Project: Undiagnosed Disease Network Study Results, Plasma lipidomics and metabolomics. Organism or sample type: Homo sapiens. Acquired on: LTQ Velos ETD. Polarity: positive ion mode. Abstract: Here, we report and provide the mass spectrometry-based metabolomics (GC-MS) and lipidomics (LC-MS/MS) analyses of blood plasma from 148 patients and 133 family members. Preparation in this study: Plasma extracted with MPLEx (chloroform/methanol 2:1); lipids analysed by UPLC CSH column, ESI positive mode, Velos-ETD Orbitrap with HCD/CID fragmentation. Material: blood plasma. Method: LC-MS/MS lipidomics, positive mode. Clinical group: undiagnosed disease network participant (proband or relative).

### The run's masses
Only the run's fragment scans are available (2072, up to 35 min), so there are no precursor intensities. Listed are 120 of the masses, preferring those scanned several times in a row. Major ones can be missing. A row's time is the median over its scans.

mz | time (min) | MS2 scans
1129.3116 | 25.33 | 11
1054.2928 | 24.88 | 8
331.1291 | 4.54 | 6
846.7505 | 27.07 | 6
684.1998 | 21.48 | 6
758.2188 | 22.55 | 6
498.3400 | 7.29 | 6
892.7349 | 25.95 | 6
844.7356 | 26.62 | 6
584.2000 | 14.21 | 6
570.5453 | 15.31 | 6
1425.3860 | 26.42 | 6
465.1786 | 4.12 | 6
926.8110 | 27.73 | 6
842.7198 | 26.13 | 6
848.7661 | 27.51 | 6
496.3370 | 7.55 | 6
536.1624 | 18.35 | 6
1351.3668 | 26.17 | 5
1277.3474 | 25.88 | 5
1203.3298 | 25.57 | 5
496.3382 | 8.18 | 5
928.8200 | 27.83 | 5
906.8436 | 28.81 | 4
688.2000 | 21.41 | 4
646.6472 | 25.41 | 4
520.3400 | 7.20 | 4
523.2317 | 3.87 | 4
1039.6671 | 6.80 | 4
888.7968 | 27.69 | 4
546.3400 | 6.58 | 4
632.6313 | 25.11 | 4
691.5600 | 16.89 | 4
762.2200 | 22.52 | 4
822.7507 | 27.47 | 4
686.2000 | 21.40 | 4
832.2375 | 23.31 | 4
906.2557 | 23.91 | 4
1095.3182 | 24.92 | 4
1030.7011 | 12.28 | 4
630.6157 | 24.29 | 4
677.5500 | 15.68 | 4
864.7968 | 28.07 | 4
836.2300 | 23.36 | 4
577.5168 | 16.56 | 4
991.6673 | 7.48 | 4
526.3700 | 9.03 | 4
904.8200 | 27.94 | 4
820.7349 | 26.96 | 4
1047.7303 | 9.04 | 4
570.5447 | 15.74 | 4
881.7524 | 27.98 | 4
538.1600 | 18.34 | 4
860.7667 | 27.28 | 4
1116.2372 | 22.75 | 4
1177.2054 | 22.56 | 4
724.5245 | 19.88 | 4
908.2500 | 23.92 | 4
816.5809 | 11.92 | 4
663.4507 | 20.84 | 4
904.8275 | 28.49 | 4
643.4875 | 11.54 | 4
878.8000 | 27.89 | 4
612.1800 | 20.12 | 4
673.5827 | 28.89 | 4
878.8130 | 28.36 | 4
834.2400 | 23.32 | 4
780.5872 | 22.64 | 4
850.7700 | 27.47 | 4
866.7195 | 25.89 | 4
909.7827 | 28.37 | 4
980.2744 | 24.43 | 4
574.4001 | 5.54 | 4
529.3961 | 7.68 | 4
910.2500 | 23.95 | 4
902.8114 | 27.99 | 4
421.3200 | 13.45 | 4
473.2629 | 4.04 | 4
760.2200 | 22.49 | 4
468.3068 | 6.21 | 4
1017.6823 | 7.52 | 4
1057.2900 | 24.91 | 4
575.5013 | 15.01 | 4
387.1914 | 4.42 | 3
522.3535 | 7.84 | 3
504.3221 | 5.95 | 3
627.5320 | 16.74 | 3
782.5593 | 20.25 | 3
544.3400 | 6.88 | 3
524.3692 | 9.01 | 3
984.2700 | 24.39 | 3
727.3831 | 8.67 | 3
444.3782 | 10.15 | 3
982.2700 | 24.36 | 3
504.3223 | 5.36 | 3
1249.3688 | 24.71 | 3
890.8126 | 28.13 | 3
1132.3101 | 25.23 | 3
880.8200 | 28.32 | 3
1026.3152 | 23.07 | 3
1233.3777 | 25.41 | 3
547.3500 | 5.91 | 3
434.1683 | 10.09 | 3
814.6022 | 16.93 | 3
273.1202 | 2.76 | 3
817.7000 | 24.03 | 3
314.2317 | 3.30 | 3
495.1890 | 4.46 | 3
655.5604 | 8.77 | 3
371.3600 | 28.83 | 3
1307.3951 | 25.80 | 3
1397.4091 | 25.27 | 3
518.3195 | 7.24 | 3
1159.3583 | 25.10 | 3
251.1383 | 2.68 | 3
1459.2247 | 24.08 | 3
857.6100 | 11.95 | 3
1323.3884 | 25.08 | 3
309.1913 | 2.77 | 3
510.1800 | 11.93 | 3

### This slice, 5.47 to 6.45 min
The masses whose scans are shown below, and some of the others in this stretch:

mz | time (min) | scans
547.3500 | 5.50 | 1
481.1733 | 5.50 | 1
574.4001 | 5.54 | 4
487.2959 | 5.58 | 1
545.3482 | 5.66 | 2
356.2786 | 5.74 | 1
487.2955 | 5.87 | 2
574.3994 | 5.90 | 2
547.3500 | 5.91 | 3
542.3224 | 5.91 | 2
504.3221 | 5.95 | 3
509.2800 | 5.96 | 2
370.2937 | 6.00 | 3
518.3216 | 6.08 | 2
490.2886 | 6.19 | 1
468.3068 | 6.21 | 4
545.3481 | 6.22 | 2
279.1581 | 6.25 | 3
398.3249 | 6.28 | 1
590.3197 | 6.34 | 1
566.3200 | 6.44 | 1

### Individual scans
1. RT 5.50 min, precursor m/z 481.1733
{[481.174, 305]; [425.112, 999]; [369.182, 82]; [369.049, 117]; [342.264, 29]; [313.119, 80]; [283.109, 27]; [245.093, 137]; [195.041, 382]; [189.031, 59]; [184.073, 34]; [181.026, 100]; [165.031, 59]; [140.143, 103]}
Precursor loses C4H8 to 425.112. Low-mass fragments fit 140.143 C9H18N+.

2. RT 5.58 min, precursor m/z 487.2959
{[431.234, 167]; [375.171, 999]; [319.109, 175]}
Tentatively CC(C)(C)c1cc2c(c(C(C)(C)C)c1)OP(=O)(O)Oc1c(cc(C(C)(C)C)cc1C(C)(C)C)C2 (C29H43O4P, [M+H]+). Likely class: Organic phosphoric acids and derivatives.
Annotated peaks: m/z 319.109 C17H20O4P+ loss of C12H24 | m/z 375.171 C21H28O4P+ loss of C8H16 | m/z 431.234 C25H36O4P+ loss of C4H8
Candidates for C29H43O4P [M+H]+, with the chance of each: 0.54 CC(C)(C)c1cc2c(c(C(C)(C)C)c1)OP(=O)(O)Oc1c(cc(C(C)(C)C)cc1C(C)(C)C)C2 | 0.04 CC(C)(C)c1ccc2c(C(C)(C)C)c1Cc1c(C(C)(C)C)ccc(c1C(C)(C)C)OP(=O)(O)O2 | 0.04 COP1(=O)Oc2c(cc(C(C)(C)C)cc2C(C)(C)C)-c2cc(C(C)(C)C)cc(C(C)(C)C)c2O1 | 0.04 CC(C)(C)c1cc2c(c(C(C)(C)C)c1)Cc1c(cc(C(C)(C)C)cc1C(C)(C)C)OP(=O)(O)O2 | 0.34 other

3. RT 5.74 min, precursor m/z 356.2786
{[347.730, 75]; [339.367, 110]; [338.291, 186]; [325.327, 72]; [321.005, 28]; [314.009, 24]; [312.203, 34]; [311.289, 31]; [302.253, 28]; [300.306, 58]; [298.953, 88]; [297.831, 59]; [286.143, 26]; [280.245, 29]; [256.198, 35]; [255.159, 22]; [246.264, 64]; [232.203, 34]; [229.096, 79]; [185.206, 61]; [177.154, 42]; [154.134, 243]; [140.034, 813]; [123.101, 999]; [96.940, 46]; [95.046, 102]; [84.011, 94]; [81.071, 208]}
Ion formula probably C20H38NO4+. This scan alone may not settle the call.

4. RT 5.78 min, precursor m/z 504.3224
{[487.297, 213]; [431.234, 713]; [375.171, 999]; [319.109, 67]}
Ion formula probably C29H47NO4P+.
Annotated peaks: m/z 319.109 C17H20O4P+ loss of C12H27N | m/z 375.171 C21H28O4P+ loss of C8H19N | m/z 431.234 C25H36O4P+ loss of C4H11N | m/z 487.297 C29H44O4P+ loss of NH3
Candidates for C29H43O4P [M+NH4]+, with the chance of each: 0.47 CC(C)(C)c1cc2c(c(C(C)(C)C)c1)OP(=O)(O)Oc1c(cc(C(C)(C)C)cc1C(C)(C)C)C2 | 0.53 other

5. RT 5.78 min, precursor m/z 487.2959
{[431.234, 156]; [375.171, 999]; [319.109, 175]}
Tentatively CC(C)(C)c1cc2c(c(C(C)(C)C)c1)OP(=O)(O)Oc1c(cc(C(C)(C)C)cc1C(C)(C)C)C2 (C29H43O4P, [M+H]+). Likely class: Organic phosphoric acids and derivatives.
Annotated peaks: m/z 319.109 C17H20O4P+ loss of C12H24 | m/z 375.171 C21H28O4P+ loss of C8H16 | m/z 431.234 C25H36O4P+ loss of C4H8
Candidates for C29H43O4P [M+H]+, with the chance of each: 0.54 CC(C)(C)c1cc2c(c(C(C)(C)C)c1)OP(=O)(O)Oc1c(cc(C(C)(C)C)cc1C(C)(C)C)C2 | 0.04 CC(C)(C)c1ccc2c(C(C)(C)C)c1Cc1c(C(C)(C)C)ccc(c1C(C)(C)C)OP(=O)(O)O2 | 0.04 COP1(=O)Oc2c(cc(C(C)(C)C)cc2C(C)(C)C)-c2cc(C(C)(C)C)cc(C(C)(C)C)c2O1 | 0.04 CC(C)(C)c1cc2c(c(C(C)(C)C)c1)Cc1c(cc(C(C)(C)C)cc1C(C)(C)C)OP(=O)(O)O2 | 0.34 other

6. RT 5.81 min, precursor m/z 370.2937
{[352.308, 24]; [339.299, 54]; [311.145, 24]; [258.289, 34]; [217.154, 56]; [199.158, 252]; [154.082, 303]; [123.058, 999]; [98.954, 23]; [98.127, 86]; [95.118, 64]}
Ion formula probably C21H40NO4+. This scan alone may not settle the call. Some main peaks are unassigned, so the spectrum may be mixed.

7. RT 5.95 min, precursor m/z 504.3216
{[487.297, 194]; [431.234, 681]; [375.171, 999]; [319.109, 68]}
Appears at about the same time as scan 5, and the two masses fit one molecule, C29H43O4P, as [M+H]+ there and [M+NH4]+ here. That would make the ion C29H47NO4P+.
Annotated peaks: m/z 319.109 C17H20O4P+ loss of C12H27N | m/z 375.171 C21H28O4P+ loss of C8H19N | m/z 431.234 C25H36O4P+ loss of C4H11N | m/z 487.297 C29H44O4P+ loss of NH3
Candidates for C29H43O4P [M+NH4]+, with the chance of each: 0.47 CC(C)(C)c1cc2c(c(C(C)(C)C)c1)OP(=O)(O)Oc1c(cc(C(C)(C)C)cc1C(C)(C)C)C2 | 0.53 other

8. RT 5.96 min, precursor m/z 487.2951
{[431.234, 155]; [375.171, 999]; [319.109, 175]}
Tentatively CC(C)(C)c1cc2c(c(C(C)(C)C)c1)OP(=O)(O)Oc1c(cc(C(C)(C)C)cc1C(C)(C)C)C2 (C29H43O4P, [M+H]+). Likely class: Organic phosphoric acids and derivatives.
Annotated peaks: m/z 319.109 C17H20O4P+ loss of C12H24 | m/z 375.171 C21H28O4P+ loss of C8H16 | m/z 431.234 C25H36O4P+ loss of C4H8
Candidates for C29H43O4P [M+H]+, with the chance of each: 0.54 CC(C)(C)c1cc2c(c(C(C)(C)C)c1)OP(=O)(O)Oc1c(cc(C(C)(C)C)cc1C(C)(C)C)C2 | 0.04 CC(C)(C)c1ccc2c(C(C)(C)C)c1Cc1c(C(C)(C)C)ccc(c1C(C)(C)C)OP(=O)(O)O2 | 0.04 COP1(=O)Oc2c(cc(C(C)(C)C)cc2C(C)(C)C)-c2cc(C(C)(C)C)cc(C(C)(C)C)c2O1 | 0.04 CC(C)(C)c1cc2c(c(C(C)(C)C)c1)Cc1c(cc(C(C)(C)C)cc1C(C)(C)C)OP(=O)(O)O2 | 0.34 other

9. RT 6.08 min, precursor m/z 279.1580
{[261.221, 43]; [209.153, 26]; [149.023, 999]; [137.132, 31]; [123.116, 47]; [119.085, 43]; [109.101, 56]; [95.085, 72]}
Tentatively Dibutyl phthalate, CCCCOC(=O)c1ccccc1C(=O)OCCCC or a related isomer (C16H22O4, [M+H]+). Likely class: Benzene and substituted derivatives.
Annotated peaks: m/z 95.085 C7H11+ loss of C9H12O4 | m/z 109.101 C8H13+ loss of C8H10O4 | m/z 119.085 C9H11+ loss of C7H12O4 | m/z 123.116 C9H15+ loss of C7H8O4 | m/z 149.023 C8H5O3+ loss of C8H18O

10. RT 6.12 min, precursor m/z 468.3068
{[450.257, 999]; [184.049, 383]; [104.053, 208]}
Composition C22H47NO7P+; not identified further. This scan alone may not settle the call. Some main peaks are unassigned, so the spectrum may be mixed.

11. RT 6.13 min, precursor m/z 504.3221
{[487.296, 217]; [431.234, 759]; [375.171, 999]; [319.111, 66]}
This mass peaks at the same time as that of scan 5, and the two masses fit one molecule, C29H43O4P, as [M+H]+ there and [M+NH4]+ here. So this ion is probably C29H47NO4P+.
Annotated peaks: m/z 375.171 C21H28O4P+ loss of C8H19N | m/z 431.234 C25H36O4P+ loss of C4H11N | m/z 487.296 C29H44O4P+ loss of NH3
Candidates for C29H43O4P [M+NH4]+, with the chance of each: 0.47 CC(C)(C)c1cc2c(c(C(C)(C)C)c1)OP(=O)(O)Oc1c(cc(C(C)(C)C)cc1C(C)(C)C)C2 | 0.53 other

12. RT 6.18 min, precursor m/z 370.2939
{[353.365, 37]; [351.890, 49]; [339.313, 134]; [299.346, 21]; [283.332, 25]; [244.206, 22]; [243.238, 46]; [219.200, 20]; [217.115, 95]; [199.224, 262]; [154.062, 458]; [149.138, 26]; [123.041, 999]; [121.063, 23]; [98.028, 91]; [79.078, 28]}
Ion formula probably C21H40NO4+. Some main peaks are unassigned, so the spectrum may be mixed.

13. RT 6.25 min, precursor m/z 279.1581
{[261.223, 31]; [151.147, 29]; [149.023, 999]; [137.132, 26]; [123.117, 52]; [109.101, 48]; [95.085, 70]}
Tentatively Dibutyl phthalate, CCCCOC(=O)c1ccccc1C(=O)OCCCC or a related isomer (C16H22O4, [M+H]+). Likely class: Benzene and substituted derivatives.
Annotated peaks: m/z 95.085 C7H11+ loss of C9H12O4 | m/z 109.101 C8H13+ loss of C8H10O4 | m/z 123.117 C9H15+ loss of C7H8O4 | m/z 149.023 C8H5O3+ loss of C8H18O

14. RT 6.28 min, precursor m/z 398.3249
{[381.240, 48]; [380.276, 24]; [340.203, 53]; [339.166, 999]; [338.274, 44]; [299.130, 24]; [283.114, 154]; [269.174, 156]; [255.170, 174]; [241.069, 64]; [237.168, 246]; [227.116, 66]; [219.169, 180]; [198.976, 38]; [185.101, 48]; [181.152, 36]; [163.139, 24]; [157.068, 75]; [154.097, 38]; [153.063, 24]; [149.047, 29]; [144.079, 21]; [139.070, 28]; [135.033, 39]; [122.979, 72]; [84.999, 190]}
Ion formula probably C23H44NO4+. This scan alone may not settle the call. Some main peaks are unassigned, so the spectrum may be mixed.

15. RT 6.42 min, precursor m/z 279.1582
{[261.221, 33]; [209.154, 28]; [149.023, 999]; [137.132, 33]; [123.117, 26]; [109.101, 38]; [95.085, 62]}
Tentatively Dibutyl phthalate, CCCCOC(=O)c1ccccc1C(=O)OCCCC or a related isomer (C16H22O4, [M+H]+). Likely class: Benzene and substituted derivatives.
Annotated peaks: m/z 95.085 C7H11+ loss of C9H12O4 | m/z 149.023 C8H5O3+ loss of C8H18O

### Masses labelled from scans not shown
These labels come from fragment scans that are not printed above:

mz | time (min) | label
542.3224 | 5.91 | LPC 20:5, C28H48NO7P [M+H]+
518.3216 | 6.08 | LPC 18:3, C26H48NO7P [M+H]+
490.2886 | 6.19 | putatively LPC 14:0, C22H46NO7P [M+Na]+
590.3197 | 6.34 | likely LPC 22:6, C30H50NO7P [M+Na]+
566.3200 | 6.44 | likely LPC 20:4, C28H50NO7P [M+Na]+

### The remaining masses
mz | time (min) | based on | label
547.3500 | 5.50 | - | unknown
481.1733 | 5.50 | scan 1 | unknown
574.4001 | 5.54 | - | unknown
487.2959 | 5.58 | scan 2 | tentatively CC(C)(C)c1cc2c(c(C(C)(C)C)c1)OP(=O)(O)Oc1c(cc(C(C)(C)C)cc1C(C)(C)C)C2, C29H43O4P [M+H]+, usually a lab contaminant
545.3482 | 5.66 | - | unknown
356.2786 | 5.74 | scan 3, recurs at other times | tentatively C20H38NO4+ (perhaps background, or a peak's tail)
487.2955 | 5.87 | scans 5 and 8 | tentatively CC(C)(C)c1cc2c(c(C(C)(C)C)c1)OP(=O)(O)Oc1c(cc(C(C)(C)C)cc1C(C)(C)C)C2, C29H43O4P [M+H]+, usually a lab contaminant
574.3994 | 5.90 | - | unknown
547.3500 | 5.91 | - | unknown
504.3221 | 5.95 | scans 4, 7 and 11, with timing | probably [M+NH4]+ of the molecule that gives 487.2955 (C29H43O4P), usually a lab contaminant
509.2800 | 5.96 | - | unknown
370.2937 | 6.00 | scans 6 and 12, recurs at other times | tentatively C21H40NO4+ (the spectrum may be mixed) (perhaps background, or a peak's tail)
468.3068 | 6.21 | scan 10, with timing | probably [M+H]+ of the molecule that gives 490.2886 (putatively LPC 14:0)
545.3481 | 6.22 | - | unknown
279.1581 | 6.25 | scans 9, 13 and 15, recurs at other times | tentatively Dibutyl phthalate or an isomer, C16H22O4 [M+H]+, usually a lab contaminant (perhaps background, or a peak's tail)
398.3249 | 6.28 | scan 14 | tentatively C23H44NO4+ (the spectrum may be mixed)

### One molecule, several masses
- At 5.87 min, 2 masses probably come from one molecule, tentatively CC(C)(C)c1cc2c(c(C(C)(C)C)c1)OP(=O)(O)Oc1c(cc(C(C)(C)C)cc1C(C)(C)C)C2 (C29H43O4P), usually a lab contaminant: 487.2955 [M+H]+ and 504.3221 [M+NH4]+.
- At 6.19 min, 2 masses probably come from one molecule, putatively LPC 14:0 (C22H46NO7P): 490.2886 [M+Na]+ and 468.3068 [M+H]+.